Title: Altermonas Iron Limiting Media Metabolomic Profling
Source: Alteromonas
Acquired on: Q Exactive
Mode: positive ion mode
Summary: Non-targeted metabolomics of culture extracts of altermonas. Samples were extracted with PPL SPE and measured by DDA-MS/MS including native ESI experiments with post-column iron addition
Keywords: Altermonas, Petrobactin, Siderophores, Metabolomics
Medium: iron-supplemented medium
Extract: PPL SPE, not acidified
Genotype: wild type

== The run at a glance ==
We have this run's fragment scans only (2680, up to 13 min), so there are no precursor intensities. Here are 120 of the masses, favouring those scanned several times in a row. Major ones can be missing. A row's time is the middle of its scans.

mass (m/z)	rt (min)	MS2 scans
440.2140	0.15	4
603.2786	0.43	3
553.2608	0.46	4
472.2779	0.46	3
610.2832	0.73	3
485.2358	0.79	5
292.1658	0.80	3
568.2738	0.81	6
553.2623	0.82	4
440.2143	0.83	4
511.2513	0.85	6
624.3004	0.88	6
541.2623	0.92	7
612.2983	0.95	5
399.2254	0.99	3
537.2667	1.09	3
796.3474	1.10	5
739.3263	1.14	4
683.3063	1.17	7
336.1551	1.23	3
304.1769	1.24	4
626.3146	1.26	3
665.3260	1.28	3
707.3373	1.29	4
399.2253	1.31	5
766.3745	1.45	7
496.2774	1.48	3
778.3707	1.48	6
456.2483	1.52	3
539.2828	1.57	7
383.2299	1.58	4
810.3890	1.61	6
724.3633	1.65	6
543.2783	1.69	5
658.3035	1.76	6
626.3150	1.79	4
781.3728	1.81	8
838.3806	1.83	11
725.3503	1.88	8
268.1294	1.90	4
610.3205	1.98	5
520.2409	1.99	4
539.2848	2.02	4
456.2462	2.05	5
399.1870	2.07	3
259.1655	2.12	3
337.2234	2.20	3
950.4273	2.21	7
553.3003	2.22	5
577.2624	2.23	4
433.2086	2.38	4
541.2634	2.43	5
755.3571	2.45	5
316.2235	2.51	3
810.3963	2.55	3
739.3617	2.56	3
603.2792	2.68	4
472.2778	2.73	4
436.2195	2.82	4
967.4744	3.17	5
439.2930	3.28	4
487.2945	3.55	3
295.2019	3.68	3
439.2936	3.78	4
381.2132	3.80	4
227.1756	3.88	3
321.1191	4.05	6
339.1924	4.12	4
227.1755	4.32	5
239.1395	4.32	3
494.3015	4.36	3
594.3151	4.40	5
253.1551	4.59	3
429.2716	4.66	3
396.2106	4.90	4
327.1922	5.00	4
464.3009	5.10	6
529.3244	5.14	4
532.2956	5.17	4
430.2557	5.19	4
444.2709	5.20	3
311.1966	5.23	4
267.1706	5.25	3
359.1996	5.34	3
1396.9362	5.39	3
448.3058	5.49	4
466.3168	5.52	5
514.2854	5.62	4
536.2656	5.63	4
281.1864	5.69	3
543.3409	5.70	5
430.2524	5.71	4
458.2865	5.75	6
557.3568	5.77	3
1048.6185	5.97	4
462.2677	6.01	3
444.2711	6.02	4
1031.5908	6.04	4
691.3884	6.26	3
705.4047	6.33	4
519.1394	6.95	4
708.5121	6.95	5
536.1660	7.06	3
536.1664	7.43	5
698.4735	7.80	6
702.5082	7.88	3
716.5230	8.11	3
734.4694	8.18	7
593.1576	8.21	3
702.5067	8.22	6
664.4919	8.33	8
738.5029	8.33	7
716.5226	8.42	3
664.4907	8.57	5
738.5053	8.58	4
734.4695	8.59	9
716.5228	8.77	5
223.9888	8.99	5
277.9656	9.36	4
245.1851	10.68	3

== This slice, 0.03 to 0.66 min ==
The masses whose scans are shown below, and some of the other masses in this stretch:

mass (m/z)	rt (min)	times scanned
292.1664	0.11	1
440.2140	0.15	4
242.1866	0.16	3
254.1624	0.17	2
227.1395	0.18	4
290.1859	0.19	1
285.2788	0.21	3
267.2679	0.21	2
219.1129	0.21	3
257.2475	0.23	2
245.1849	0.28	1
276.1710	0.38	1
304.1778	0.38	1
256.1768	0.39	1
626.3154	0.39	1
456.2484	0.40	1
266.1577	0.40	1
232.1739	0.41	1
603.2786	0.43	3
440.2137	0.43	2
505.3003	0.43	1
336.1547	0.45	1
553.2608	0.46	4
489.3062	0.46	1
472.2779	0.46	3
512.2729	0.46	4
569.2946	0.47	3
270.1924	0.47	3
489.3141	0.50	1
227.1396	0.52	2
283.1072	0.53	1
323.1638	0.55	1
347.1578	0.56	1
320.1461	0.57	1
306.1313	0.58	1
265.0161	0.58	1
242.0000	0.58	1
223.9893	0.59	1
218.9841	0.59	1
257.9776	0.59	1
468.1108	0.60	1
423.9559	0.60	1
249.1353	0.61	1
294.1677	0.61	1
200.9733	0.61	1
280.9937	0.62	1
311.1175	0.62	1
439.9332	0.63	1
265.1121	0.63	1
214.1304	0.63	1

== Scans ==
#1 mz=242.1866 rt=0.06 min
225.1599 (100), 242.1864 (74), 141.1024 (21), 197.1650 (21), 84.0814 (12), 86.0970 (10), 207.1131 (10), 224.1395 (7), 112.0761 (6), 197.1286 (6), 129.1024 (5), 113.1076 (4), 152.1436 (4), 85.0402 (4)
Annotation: C12H24N3O2+; most likely C12H23N3O2 as [M+H]+. No structure assigned.
Ranked candidates for C12H23N3O2 [M+H]+:
- 3-(4-aminobutyl)-6-(2-methylpropyl)piperazine-2,5-dione, CC(C)CC1NC(=O)C(CCCCN)NC1=O: 0.23
- 3-(4-aminobutyl)-6-[(2S)-butan-2-yl]piperazine-2,5-dione, CCC(C)C1NC(=O)C(CCCCN)NC1=O (in silico): 0.10
- other: 0.67
Peak assignments:
- 242.1864: precursor
- 225.1599: C12H21N2O2+ (NH3 lost)
- 197.1650: C11H21N2O+ (CH3NO lost)
- 197.1286: C10H17N2O2+ (C2H7N lost)
- 141.1024: C7H13N2O+
- 129.1024: C6H13N2O+
- 113.1076: C6H13N2+
- 112.0761: C6H10NO+
- 86.0970: C5H12N+
- 84.0814: C5H10N+

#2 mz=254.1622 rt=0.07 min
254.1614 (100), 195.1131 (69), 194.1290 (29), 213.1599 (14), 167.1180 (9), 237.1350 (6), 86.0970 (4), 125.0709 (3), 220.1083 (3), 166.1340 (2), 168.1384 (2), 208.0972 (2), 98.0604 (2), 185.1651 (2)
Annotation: Tentatively Verpacamide A, NC(N)=NCCCC1NC(=O)C2CCCN2C1=O or a related isomer (C11H19N5O2, [M+H]+). Likely class: Carboxylic acids and derivatives.
Peak assignments:
- 254.1614: precursor
- 237.1350: C11H17N4O2+ (NH3 lost)
- 195.1131: C10H15N2O2+ (CH5N3 lost)
- 194.1290: C10H16N3O+ (CH4N2O lost)
- 167.1180: C9H15N2O+ (C2H5N3O lost)
- 86.0970: C5H12N+

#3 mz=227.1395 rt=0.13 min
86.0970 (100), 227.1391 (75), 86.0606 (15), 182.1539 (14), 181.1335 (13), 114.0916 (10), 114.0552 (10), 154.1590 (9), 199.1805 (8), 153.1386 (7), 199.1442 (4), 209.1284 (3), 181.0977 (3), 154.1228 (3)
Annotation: C11H19N2O3+; most likely C11H18N2O3 as [M+H]+. No structure assigned. Likely class: Carboxylic acids and derivatives.
Ranked candidates for C11H18N2O3 [M+H]+:
- cyclo(L-Leu-L-4-Hyp), CC(C)CC1NC(=O)C2CC(O)CN2C1=O: 0.15
- CC(C)CC1NC(=O)C2C(O)CCN2C1=O: 0.11
- CCC(C)C1NC(=O)C2CC(O)CN2C1=O: 0.06
- CCC(C)C1NC(=O)C2C(O)CCN2C1=O: 0.04
- CC(C)CC1N=C(O)C2CCC(O)N2C1=O: 0.03
- other: 0.61
Peak assignments:
- 227.1391: precursor
- 181.1335: C10H17N2O+ (CH2O2 lost)
- 153.1386: C9H17N2+ (C2H2O3 lost)
- 114.0916: C6H12NO+
- 114.0552: C5H8NO2+
- 86.0970: C5H12N+
- 86.0606: C4H8NO+

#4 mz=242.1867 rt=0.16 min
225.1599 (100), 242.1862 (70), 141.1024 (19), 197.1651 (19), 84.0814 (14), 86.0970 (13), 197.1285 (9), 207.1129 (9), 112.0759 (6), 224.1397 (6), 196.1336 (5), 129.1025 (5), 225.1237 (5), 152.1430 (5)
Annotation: C12H24N3O2+; most likely C12H23N3O2 as [M+H]+. No structure assigned.
Ranked candidates for C12H23N3O2 [M+H]+:
- 3-(4-aminobutyl)-6-(2-methylpropyl)piperazine-2,5-dione, CC(C)CC1NC(=O)C(CCCCN)NC1=O: 0.23
- 3-(4-aminobutyl)-6-[(2S)-butan-2-yl]piperazine-2,5-dione, CCC(C)C1NC(=O)C(CCCCN)NC1=O (in silico): 0.10
- other: 0.67
Peak assignments:
- 242.1862: precursor
- 225.1599: C12H21N2O2+ (NH3 lost)
- 197.1651: C11H21N2O+ (CH3NO lost)
- 197.1285: C10H17N2O2+ (C2H7N lost)
- 196.1336: C11H18NO2+ (CH6N2 lost)
- 152.1430: C10H18N+ (C2H6N2O2 lost)
- 141.1024: C7H13N2O+
- 129.1025: C6H13N2O+
- 112.0759: C6H10NO+
- 86.0970: C5H12N+
- 84.0814: C5H10N+

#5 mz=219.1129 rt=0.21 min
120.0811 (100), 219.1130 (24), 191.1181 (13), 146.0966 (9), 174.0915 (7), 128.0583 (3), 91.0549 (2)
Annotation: Composition C12H15N2O2+; not identified further. Likely class: Carboxylic acids and derivatives.
Ranked candidates for C12H14N2O2 [M+H]+:
- Cyclo(L-Phe-Ala), CC1NC(=O)C(Cc2ccccc2)NC1=O: 0.28
- other: 0.72
Peak assignments:
- 219.1130: precursor
- 191.1181: C11H15N2O+ (CO lost)
- 174.0915: C11H12NO+ (CH3NO lost)
- 146.0966: C10H12N+ (C2H3NO2 lost)
- 120.0811: C8H10N+ (C4H5NO2 lost)

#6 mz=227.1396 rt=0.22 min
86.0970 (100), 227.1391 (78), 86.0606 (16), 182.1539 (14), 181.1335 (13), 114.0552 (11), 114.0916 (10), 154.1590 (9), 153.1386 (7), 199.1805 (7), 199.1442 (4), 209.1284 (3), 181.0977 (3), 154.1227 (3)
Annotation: C11H19N2O3+; most likely C11H18N2O3 as [M+H]+. No structure assigned. Likely class: Carboxylic acids and derivatives.
Ranked candidates for C11H18N2O3 [M+H]+:
- cyclo(L-Leu-L-4-Hyp), CC(C)CC1NC(=O)C2CC(O)CN2C1=O: 0.15
- CC(C)CC1NC(=O)C2C(O)CCN2C1=O: 0.11
- CCC(C)C1NC(=O)C2CC(O)CN2C1=O: 0.06
- CCC(C)C1NC(=O)C2C(O)CCN2C1=O: 0.04
- CC(C)CC1N=C(O)C2CCC(O)N2C1=O: 0.03
- other: 0.61
Peak assignments:
- 227.1391: precursor
- 199.1442: C10H19N2O2+ (CO lost)
- 181.1335: C10H17N2O+ (CH2O2 lost)
- 153.1386: C9H17N2+ (C2H2O3 lost)
- 114.0916: C6H12NO+
- 114.0552: C5H8NO2+
- 86.0970: C5H12N+
- 86.0606: C4H8NO+

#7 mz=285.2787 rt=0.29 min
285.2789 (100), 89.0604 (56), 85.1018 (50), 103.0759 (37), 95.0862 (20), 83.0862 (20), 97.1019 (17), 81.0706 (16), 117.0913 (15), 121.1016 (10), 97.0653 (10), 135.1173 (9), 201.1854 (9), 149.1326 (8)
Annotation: Tentatively stearic acid, CCCCCCCCCCCCCCCCCC(=O)O or a related isomer (C18H36O2, [M+H]+). Likely class: Fatty Acyls.
Peak assignments:
- 285.2789: precursor
- 201.1854: C12H25O2+ (C6H12 lost)
- 149.1326: C11H17+
- 135.1173: C10H15+
- 121.1016: C9H13+
- 117.0913: C6H13O2+
- 103.0759: C5H11O2+
- 97.1019: C7H13+
- 97.0653: C6H9O+
- 95.0862: C7H11+
- 85.1018: C6H13+
- 83.0862: C6H11+
- 81.0706: C6H9+

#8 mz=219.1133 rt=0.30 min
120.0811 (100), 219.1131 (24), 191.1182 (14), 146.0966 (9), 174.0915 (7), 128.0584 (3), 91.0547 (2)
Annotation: Composition C12H15N2O2+; not identified further. Likely class: Carboxylic acids and derivatives.
Ranked candidates for C12H14N2O2 [M+H]+:
- Cyclo(L-Phe-Ala), CC1NC(=O)C(Cc2ccccc2)NC1=O: 0.28
- other: 0.72
Peak assignments:
- 219.1131: precursor
- 191.1182: C11H15N2O+ (CO lost)
- 174.0915: C11H12NO+ (CH3NO lost)
- 146.0966: C10H12N+ (C2H3NO2 lost)
- 120.0811: C8H10N+ (C4H5NO2 lost)

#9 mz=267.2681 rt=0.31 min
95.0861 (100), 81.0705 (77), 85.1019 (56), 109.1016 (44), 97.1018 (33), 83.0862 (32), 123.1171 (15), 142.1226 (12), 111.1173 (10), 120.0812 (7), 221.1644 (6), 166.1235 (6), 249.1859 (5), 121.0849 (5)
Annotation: Appears at about the same time as scan 7, and the two masses fit one molecule, C18H36O2, as [M+H]+ there and [M+H-H2O]+ here. So this ion is probably C18H35O+.
Ranked candidates for C18H36O2 [M+H-H2O]+:
- stearic acid, CCCCCCCCCCCCCCCCCC(=O)O: 0.10
- other: 0.90
Peak assignments:
- 123.1171: C9H15+
- 111.1173: C8H15+
- 109.1016: C8H13+
- 97.1018: C7H13+
- 95.0861: C7H11+
- 85.1019: C6H13+
- 83.0862: C6H11+
- 81.0705: C6H9+

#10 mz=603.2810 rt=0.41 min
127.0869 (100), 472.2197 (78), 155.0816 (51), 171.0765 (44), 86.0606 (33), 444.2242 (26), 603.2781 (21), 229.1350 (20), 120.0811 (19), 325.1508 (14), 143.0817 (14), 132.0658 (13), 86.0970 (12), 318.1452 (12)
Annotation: C28H39N6O9+; most likely C28H38N6O9 as [M+H]+. No structure assigned.
Ranked candidates for C28H38N6O9 [M+H]+:
- NCC(=O)N1CCCC1C(=O)N1CC(O)CC1C(=O)NCC(=O)NC(Cc1ccccc1)C(=O)N1CC(O)CC1C(=O)O (in silico): 0.17
- NCC(=O)N1CCCC1C(=O)NC(Cc1ccc(O)cc1)C(=O)NCC(=O)N1CCCC1C(=O)N1CC(O)CC1C(=O)O: 0.03
- other: 0.80
Peak assignments:
- 603.2781: precursor
- 472.2197: C23H30N5O6+
- 318.1452: C16H20N3O4+
- 171.0765: C7H11N2O3+
- 155.0816: C7H11N2O2+
- 143.0817: C6H11N2O2+
- 132.0658: C5H10NO3+
- 127.0869: C6H11N2O+
- 120.0811: C8H10N+
- 86.0970: C5H12N+
- 86.0606: C4H8NO+

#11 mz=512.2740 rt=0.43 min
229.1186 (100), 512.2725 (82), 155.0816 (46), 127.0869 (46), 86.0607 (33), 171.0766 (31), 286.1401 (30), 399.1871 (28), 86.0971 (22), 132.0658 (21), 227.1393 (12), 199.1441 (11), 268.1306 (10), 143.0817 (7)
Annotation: C23H38N5O8+; most likely C23H37N5O8 as [M+H]+. No structure assigned.
Peak assignments:
- 512.2725: precursor
- 399.1871: C17H27N4O7+
- 286.1401: C12H20N3O5+
- 229.1186: C10H17N2O4+
- 227.1393: C11H19N2O3+
- 199.1441: C10H19N2O2+
- 171.0766: C7H11N2O3+
- 155.0816: C7H11N2O2+
- 143.0817: C6H11N2O2+
- 132.0658: C5H10NO3+
- 127.0869: C6H11N2O+
- 86.0971: C5H12N+
- 86.0607: C4H8NO+

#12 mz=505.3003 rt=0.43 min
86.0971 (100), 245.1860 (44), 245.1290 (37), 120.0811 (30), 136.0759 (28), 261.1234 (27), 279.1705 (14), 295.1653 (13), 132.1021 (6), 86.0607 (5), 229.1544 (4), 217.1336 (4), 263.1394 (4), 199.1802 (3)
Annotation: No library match. No formula scored well. Low-mass fragments fit 136.0759 C8H10NO+, 132.1021 C6H14NO2+, 120.0811 C8H10N+, 86.0971 C5H12N+, 86.0607 C4H8NO+. Commonly read as 136.0759 (tyrosine immonium), 120.0811 (phenylalanine immonium), 86.0971 (leucine or isoleucine immonium), though other structures fit.

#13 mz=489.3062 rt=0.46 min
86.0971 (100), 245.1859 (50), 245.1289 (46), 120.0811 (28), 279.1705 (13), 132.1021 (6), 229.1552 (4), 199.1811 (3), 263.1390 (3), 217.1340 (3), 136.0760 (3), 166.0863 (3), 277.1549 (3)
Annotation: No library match. No formula scored well. Low-mass fragments fit 132.1021 C6H14NO2+, 120.0811 C8H10N+, 86.0971 C5H12N+. Commonly read as 120.0811 (phenylalanine immonium), 86.0971 (leucine or isoleucine immonium), though other structures fit.

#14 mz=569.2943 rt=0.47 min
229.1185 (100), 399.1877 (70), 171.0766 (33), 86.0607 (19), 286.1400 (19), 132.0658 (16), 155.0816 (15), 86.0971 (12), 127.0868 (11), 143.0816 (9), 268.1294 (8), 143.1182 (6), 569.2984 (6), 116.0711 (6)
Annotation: C25H41N6O9+; most likely C25H40N6O9 as [M+H]+. No structure assigned.
Ranked candidates for C25H40N6O9 [M+H]+:
- CC(C)CC(NC(=O)CN)C(=O)N1CC(O)CC1C(=O)NCC(=O)N1CCCC1C(=O)N1CC(O)CC1C(=O)O (in silico): 0.08
- CCC(C)C(NC(=O)CN)C(=O)N1CC(O)CC1C(=O)NCC(=O)N1CCCC1C(=O)N1CC(O)CC1C(=O)O (in silico): 0.03
- other: 0.89
Peak assignments:
- 569.2984: precursor
- 399.1877: C17H27N4O7+
- 286.1400: C12H20N3O5+
- 268.1294: C12H18N3O4+
- 229.1185: C10H17N2O4+
- 171.0766: C7H11N2O3+
- 155.0816: C7H11N2O2+
- 143.1182: C7H15N2O+
- 143.0816: C6H11N2O2+
- 132.0658: C5H10NO3+
- 127.0868: C6H11N2O+
- 116.0711: C5H10NO2+
- 86.0971: C5H12N+
- 86.0607: C4H8NO+

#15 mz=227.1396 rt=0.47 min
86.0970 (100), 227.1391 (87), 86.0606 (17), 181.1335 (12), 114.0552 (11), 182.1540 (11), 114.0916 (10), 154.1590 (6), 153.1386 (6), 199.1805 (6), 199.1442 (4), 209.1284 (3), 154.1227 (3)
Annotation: C11H19N2O3+; most likely C11H18N2O3 as [M+H]+. No structure assigned. Likely class: Carboxylic acids and derivatives.
Ranked candidates for C11H18N2O3 [M+H]+:
- cyclo(L-Leu-L-4-Hyp), CC(C)CC1NC(=O)C2CC(O)CN2C1=O: 0.15
- CC(C)CC1NC(=O)C2C(O)CCN2C1=O: 0.11
- CCC(C)C1NC(=O)C2CC(O)CN2C1=O: 0.06
- CCC(C)C1NC(=O)C2C(O)CCN2C1=O: 0.04
- CC(C)CC1N=C(O)C2CCC(O)N2C1=O: 0.03
- other: 0.61
Peak assignments:
- 227.1391: precursor
- 199.1442: C10H19N2O2+ (CO lost)
- 181.1335: C10H17N2O+ (CH2O2 lost)
- 153.1386: C9H17N2+ (C2H2O3 lost)
- 114.0916: C6H12NO+
- 114.0552: C5H8NO2+
- 86.0970: C5H12N+
- 86.0606: C4H8NO+

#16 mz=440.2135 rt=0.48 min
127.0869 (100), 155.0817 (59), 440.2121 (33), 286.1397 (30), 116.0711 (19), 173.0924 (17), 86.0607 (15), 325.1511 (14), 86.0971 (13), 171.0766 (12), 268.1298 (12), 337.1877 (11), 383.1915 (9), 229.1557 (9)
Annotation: Tentatively NCC(=O)N1CCCC1C(=O)N1CC(O)CC1C(=O)NCC(=O)N1CCCC1C(=O)O or a related isomer (C19H29N5O7, [M+H]+).
Peak assignments:
- 440.2121: precursor
- 383.1915: C17H27N4O6+ (C2H3NO lost)
- 337.1877: C16H25N4O4+
- 325.1511: C14H21N4O5+
- 286.1397: C12H20N3O5+
- 268.1298: C12H18N3O4+
- 229.1557: C11H21N2O3+
- 173.0924: C7H13N2O3+
- 171.0766: C7H11N2O3+
- 155.0817: C7H11N2O2+
- 127.0869: C6H11N2O+
- 116.0711: C5H10NO2+
- 86.0971: C5H12N+
- 86.0607: C4H8NO+

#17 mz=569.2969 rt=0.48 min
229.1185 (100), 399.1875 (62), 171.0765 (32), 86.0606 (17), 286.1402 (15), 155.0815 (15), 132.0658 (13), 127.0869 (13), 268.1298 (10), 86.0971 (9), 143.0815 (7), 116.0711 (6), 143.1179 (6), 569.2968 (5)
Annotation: C25H41N6O9+; most likely C25H40N6O9 as [M+H]+. No structure assigned.
Ranked candidates for C25H40N6O9 [M+H]+:
- CC(C)CC(NC(=O)CN)C(=O)N1CC(O)CC1C(=O)NCC(=O)N1CCCC1C(=O)N1CC(O)CC1C(=O)O (in silico): 0.08
- CCC(C)C(NC(=O)CN)C(=O)N1CC(O)CC1C(=O)NCC(=O)N1CCCC1C(=O)N1CC(O)CC1C(=O)O (in silico): 0.03
- other: 0.89
Peak assignments:
- 569.2968: precursor
- 399.1875: C17H27N4O7+
- 286.1402: C12H20N3O5+
- 268.1298: C12H18N3O4+
- 229.1185: C10H17N2O4+
- 171.0765: C7H11N2O3+
- 155.0815: C7H11N2O2+
- 143.1179: C7H15N2O+
- 143.0815: C6H11N2O2+
- 132.0658: C5H10NO3+
- 127.0869: C6H11N2O+
- 116.0711: C5H10NO2+
- 86.0971: C5H12N+
- 86.0606: C4H8NO+

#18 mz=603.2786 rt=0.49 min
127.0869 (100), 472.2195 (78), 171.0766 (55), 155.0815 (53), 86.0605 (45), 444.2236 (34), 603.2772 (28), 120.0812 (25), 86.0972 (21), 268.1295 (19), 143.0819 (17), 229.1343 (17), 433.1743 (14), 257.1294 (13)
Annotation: C28H39N6O9+; most likely C28H38N6O9 as [M+H]+. No structure assigned.
Ranked candidates for C28H38N6O9 [M+H]+:
- NCC(=O)N1CCCC1C(=O)N1CC(O)CC1C(=O)NCC(=O)NC(Cc1ccccc1)C(=O)N1CC(O)CC1C(=O)O (in silico): 0.17
- NCC(=O)N1CCCC1C(=O)NC(Cc1ccc(O)cc1)C(=O)NCC(=O)N1CCCC1C(=O)N1CC(O)CC1C(=O)O: 0.03
- other: 0.80
Peak assignments:
- 603.2772: precursor
- 472.2195: C23H30N5O6+
- 433.1743: C22H27NO8+•
- 268.1295: C12H18N3O4+
- 257.1294: C15H17N2O2+
- 229.1343: C14H17N2O+
- 171.0766: C7H11N2O3+
- 155.0815: C7H11N2O2+
- 143.0819: C6H11N2O2+
- 127.0869: C6H11N2O+
- 120.0812: C8H10N+
- 86.0972: C5H12N+
- 86.0605: C4H8NO+

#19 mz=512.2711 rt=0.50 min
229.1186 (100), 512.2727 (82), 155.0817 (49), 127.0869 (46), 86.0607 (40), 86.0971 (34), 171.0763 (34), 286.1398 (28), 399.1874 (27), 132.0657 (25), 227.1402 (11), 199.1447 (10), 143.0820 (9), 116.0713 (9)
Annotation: C23H38N5O8+; most likely C23H37N5O8 as [M+H]+. No structure assigned.
Peak assignments:
- 512.2727: precursor
- 399.1874: C17H27N4O7+
- 286.1398: C12H20N3O5+
- 229.1186: C10H17N2O4+
- 227.1402: C11H19N2O3+
- 199.1447: C10H19N2O2+
- 171.0763: C7H11N2O3+
- 155.0817: C7H11N2O2+
- 143.0820: C6H11N2O2+
- 132.0657: C5H10NO3+
- 127.0869: C6H11N2O+
- 116.0713: C5H10NO2+
- 86.0971: C5H12N+
- 86.0607: C4H8NO+

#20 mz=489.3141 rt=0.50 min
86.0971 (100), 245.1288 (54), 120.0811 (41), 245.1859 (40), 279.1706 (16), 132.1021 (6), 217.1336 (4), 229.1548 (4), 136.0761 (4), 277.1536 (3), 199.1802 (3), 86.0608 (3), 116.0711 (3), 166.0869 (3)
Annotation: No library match. Ranked ion formulas (unconfirmed): C28H45N2O3S+ 0.26. Low-mass fragments fit 132.1021 C6H14NO2+, 120.0811 C8H10N+, 86.0971 C5H12N+. Commonly read as 120.0811 (phenylalanine immonium), 86.0971 (leucine or isoleucine immonium), though other structures fit.

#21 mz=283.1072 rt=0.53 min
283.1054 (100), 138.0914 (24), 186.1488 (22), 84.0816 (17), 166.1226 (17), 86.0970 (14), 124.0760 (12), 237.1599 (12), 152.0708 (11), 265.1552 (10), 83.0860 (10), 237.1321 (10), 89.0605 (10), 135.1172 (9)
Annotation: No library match. No formula scored well. Low-mass fragments fit 152.0708 C8H10NO2+, 138.0914 C8H12NO+, 135.1172 C10H15+, 124.0760 C7H10NO+, 86.0970 C5H12N+, 83.0860 C6H11+. Commonly read as 86.0970 (leucine or isoleucine immonium), though other structures fit.

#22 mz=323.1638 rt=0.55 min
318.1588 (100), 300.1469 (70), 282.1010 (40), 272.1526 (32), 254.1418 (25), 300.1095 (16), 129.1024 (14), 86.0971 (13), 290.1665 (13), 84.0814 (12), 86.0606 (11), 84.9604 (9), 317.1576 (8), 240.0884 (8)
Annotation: Likely metal adduct ion.

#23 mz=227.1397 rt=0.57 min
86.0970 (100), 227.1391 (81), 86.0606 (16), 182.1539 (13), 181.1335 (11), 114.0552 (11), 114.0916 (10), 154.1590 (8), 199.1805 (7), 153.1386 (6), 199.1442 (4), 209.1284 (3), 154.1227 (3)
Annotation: C11H19N2O3+; most likely C11H18N2O3 as [M+H]+. No structure assigned. Likely class: Carboxylic acids and derivatives.
Ranked candidates for C11H18N2O3 [M+H]+:
- cyclo(L-Leu-L-4-Hyp), CC(C)CC1NC(=O)C2CC(O)CN2C1=O: 0.15
- CC(C)CC1NC(=O)C2C(O)CCN2C1=O: 0.11
- CCC(C)C1NC(=O)C2CC(O)CN2C1=O: 0.06
- CCC(C)C1NC(=O)C2C(O)CCN2C1=O: 0.04
- CC(C)CC1N=C(O)C2CCC(O)N2C1=O: 0.03
- other: 0.61
Peak assignments:
- 227.1391: precursor
- 199.1442: C10H19N2O2+ (CO lost)
- 181.1335: C10H17N2O+ (CH2O2 lost)
- 153.1386: C9H17N2+ (C2H2O3 lost)
- 114.0916: C6H12NO+
- 114.0552: C5H8NO2+
- 86.0970: C5H12N+
- 86.0606: C4H8NO+

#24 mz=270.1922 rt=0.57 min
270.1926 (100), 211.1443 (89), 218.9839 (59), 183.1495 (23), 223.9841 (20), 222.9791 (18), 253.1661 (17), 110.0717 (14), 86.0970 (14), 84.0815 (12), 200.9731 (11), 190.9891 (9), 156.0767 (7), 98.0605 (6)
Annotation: Best ion formula, uncertain: C12H24N5O2+.
Ranked candidates for C12H23N5O2 [M+H]+:
- cyclo(L-Leu-Arg), CC(C)CC1NC(=O)C(CCCNC(=N)N)NC1=O: 0.38
- other: 0.62
Peak assignments:
- 270.1926: precursor
- 253.1661: C12H21N4O2+ (NH3 lost)
- 211.1443: C11H19N2O2+ (CH5N3 lost)
- 183.1495: C10H19N2O+ (C2H5N3O lost)
- 156.0767: C6H10N3O2+
- 110.0717: C5H8N3+
- 98.0605: C5H8NO+
- 86.0970: C5H12N+
- 84.0815: C5H10N+

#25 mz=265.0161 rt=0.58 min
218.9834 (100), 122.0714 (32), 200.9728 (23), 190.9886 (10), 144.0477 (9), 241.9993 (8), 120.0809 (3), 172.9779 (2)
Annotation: Likely metal adduct ion.

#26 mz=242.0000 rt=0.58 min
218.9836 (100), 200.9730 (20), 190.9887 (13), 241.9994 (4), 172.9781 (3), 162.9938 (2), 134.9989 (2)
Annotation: Likely inorganic or metal-containing ion.

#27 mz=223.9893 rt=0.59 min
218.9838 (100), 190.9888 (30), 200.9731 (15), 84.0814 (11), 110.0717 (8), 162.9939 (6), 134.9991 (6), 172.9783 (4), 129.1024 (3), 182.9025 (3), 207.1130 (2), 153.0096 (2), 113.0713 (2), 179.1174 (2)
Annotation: Likely metal adduct ion.

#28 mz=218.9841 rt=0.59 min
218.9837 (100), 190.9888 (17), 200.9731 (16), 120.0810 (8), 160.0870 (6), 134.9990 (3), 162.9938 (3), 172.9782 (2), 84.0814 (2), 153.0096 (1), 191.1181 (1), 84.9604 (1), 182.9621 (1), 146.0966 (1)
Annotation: Best ion formula, uncertain: C7H4N2NaO3S+. This spectrum alone may not be enough to confirm it.
Peak assignments:
- 218.9837: precursor
- 190.9888: C6H4N2NaO2S+ (CO lost)
- 162.9938: C5H4N2NaOS+ (C2O2 lost)
- 134.9990: C4H4N2NaS+ (C3O3 lost)

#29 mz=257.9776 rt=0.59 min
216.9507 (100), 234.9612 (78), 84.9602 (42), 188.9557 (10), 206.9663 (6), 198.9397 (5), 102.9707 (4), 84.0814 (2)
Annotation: Likely inorganic or metal-containing ion.

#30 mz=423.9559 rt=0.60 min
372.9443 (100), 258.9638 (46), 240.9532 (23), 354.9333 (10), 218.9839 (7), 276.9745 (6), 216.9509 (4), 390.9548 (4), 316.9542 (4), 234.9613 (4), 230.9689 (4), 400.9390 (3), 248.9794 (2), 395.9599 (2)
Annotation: Likely inorganic or metal-containing ion.

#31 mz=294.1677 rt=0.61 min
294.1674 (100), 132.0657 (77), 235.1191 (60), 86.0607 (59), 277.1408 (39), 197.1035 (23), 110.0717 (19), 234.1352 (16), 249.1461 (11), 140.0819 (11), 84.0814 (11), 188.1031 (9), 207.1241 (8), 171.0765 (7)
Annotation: C12H20N7O2+; most likely C12H19N7O2 as [M+H]+. No structure assigned. This scan alone may not settle the call.
Ranked candidates for C12H19N7O2 [M+H]+:
- N=C(N)NCCCC1NC(=O)C(Cc2cnc[nH]2)NC1=O (in silico): 0.15
- other: 0.85
Peak assignments:
- 294.1674: precursor
- 277.1408: C12H17N6O2+ (NH3 lost)
- 249.1461: C11H17N6O+ (CH3NO lost)
- 235.1191: C11H15N4O2+ (CH5N3 lost)
- 234.1352: C11H16N5O+ (CH4N2O lost)
- 207.1241: C10H15N4O+ (C2H5N3O lost)
- 197.1035: C8H13N4O2+ (C4H7N3 lost)
- 140.0819: C6H10N3O+
- 110.0717: C5H8N3+
- 86.0607: C4H8NO+
- 84.0814: C5H10N+

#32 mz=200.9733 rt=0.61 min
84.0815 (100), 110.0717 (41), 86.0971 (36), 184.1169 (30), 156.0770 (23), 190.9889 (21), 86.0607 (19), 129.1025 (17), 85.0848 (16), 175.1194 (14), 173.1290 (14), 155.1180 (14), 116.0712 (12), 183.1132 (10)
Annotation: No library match. No formula scored well.

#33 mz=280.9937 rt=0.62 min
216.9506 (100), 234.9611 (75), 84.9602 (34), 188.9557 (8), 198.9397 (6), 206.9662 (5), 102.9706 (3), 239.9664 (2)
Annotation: Likely inorganic or metal-containing ion.

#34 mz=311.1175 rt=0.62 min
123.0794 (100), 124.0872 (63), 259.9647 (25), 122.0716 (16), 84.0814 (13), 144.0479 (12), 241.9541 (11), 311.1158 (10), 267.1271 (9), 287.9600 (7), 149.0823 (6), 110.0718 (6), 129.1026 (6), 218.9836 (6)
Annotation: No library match. Ranked ion formulas (unconfirmed): C13H19N4O3S+ 0.25. Low-mass fragments fit 149.0823 C7H9N4+, 129.1026 C6H13N2O+, 124.0872 C6H10N3+, 122.0716 C6H8N3+, 84.0814 C5H10N+.

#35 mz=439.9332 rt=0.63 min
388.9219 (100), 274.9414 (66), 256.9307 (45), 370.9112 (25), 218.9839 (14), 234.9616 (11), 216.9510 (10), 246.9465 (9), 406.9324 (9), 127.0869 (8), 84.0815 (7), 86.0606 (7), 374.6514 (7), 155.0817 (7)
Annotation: Likely inorganic or metal-containing ion.

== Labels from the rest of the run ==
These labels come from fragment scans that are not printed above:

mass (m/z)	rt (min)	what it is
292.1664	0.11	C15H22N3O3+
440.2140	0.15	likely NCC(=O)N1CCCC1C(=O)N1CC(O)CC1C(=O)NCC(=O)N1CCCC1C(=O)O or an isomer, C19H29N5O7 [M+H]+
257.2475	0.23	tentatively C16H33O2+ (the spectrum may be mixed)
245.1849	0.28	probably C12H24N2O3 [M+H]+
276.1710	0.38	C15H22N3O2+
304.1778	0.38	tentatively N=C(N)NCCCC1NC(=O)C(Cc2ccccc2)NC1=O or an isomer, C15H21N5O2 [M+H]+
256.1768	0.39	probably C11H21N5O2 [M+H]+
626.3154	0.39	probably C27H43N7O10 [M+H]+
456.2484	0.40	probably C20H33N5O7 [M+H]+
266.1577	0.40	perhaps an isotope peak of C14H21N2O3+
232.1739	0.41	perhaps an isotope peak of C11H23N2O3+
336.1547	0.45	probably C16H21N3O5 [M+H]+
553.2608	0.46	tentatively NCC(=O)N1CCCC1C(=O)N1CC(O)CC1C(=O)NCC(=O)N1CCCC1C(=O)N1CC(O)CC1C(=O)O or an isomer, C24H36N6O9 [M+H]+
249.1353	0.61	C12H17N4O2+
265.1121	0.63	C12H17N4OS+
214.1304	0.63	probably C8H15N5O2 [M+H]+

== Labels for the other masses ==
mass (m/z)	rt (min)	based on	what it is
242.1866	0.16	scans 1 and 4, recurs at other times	probably C12H23N3O2 [M+H]+ (perhaps background, or a peak's tail)
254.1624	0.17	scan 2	tentatively Verpacamide A or an isomer, C11H19N5O2 [M+H]+
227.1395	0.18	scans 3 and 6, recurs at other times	probably C11H18N2O3 [M+H]+ (perhaps background, or a peak's tail)
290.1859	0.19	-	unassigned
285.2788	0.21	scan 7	tentatively stearic acid or an isomer, C18H36O2 [M+H]+
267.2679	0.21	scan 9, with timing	probably [M+H-H2O]+ of the molecule that gives 285.2788 (tentatively stearic acid or an isomer)
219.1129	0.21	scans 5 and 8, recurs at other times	C12H15N2O2+ (perhaps background, or a peak's tail)
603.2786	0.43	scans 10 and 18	probably C28H38N6O9 [M+H]+
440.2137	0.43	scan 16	tentatively NCC(=O)N1CCCC1C(=O)N1CC(O)CC1C(=O)NCC(=O)N1CCCC1C(=O)O or an isomer, C19H29N5O7 [M+H]+
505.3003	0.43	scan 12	unassigned
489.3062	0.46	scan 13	unassigned
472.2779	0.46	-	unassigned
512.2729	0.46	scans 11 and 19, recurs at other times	probably C23H37N5O8 [M+H]+ (perhaps background, or a peak's tail)
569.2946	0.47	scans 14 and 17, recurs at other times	probably C25H40N6O9 [M+H]+ (perhaps background, or a peak's tail)
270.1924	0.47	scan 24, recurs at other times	tentatively C12H24N5O2+ (perhaps background, or a peak's tail)
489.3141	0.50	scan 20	unassigned
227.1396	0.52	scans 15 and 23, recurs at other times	probably C11H18N2O3 [M+H]+ (perhaps background, or a peak's tail)
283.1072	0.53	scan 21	unassigned
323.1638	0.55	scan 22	probably a metal adduct ion
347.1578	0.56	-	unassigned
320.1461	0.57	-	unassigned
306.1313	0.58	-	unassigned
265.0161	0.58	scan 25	probably a metal adduct ion
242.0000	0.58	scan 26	probably an inorganic or metal-containing ion
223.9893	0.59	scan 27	probably a metal adduct ion
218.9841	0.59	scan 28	tentatively C7H4N2NaO3S+
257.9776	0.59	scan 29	probably an inorganic or metal-containing ion
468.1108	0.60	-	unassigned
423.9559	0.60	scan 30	probably an inorganic or metal-containing ion
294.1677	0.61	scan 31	probably C12H19N7O2 [M+H]+
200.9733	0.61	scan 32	unassigned
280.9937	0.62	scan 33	probably an inorganic or metal-containing ion
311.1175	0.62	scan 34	unassigned
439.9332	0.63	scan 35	probably an inorganic or metal-containing ion

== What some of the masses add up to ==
- At 0.21 min, 2 masses probably come from one molecule, tentatively stearic acid or an isomer (C18H36O2): 285.2788 [M+H]+ and 267.2679 [M+H-H2O]+.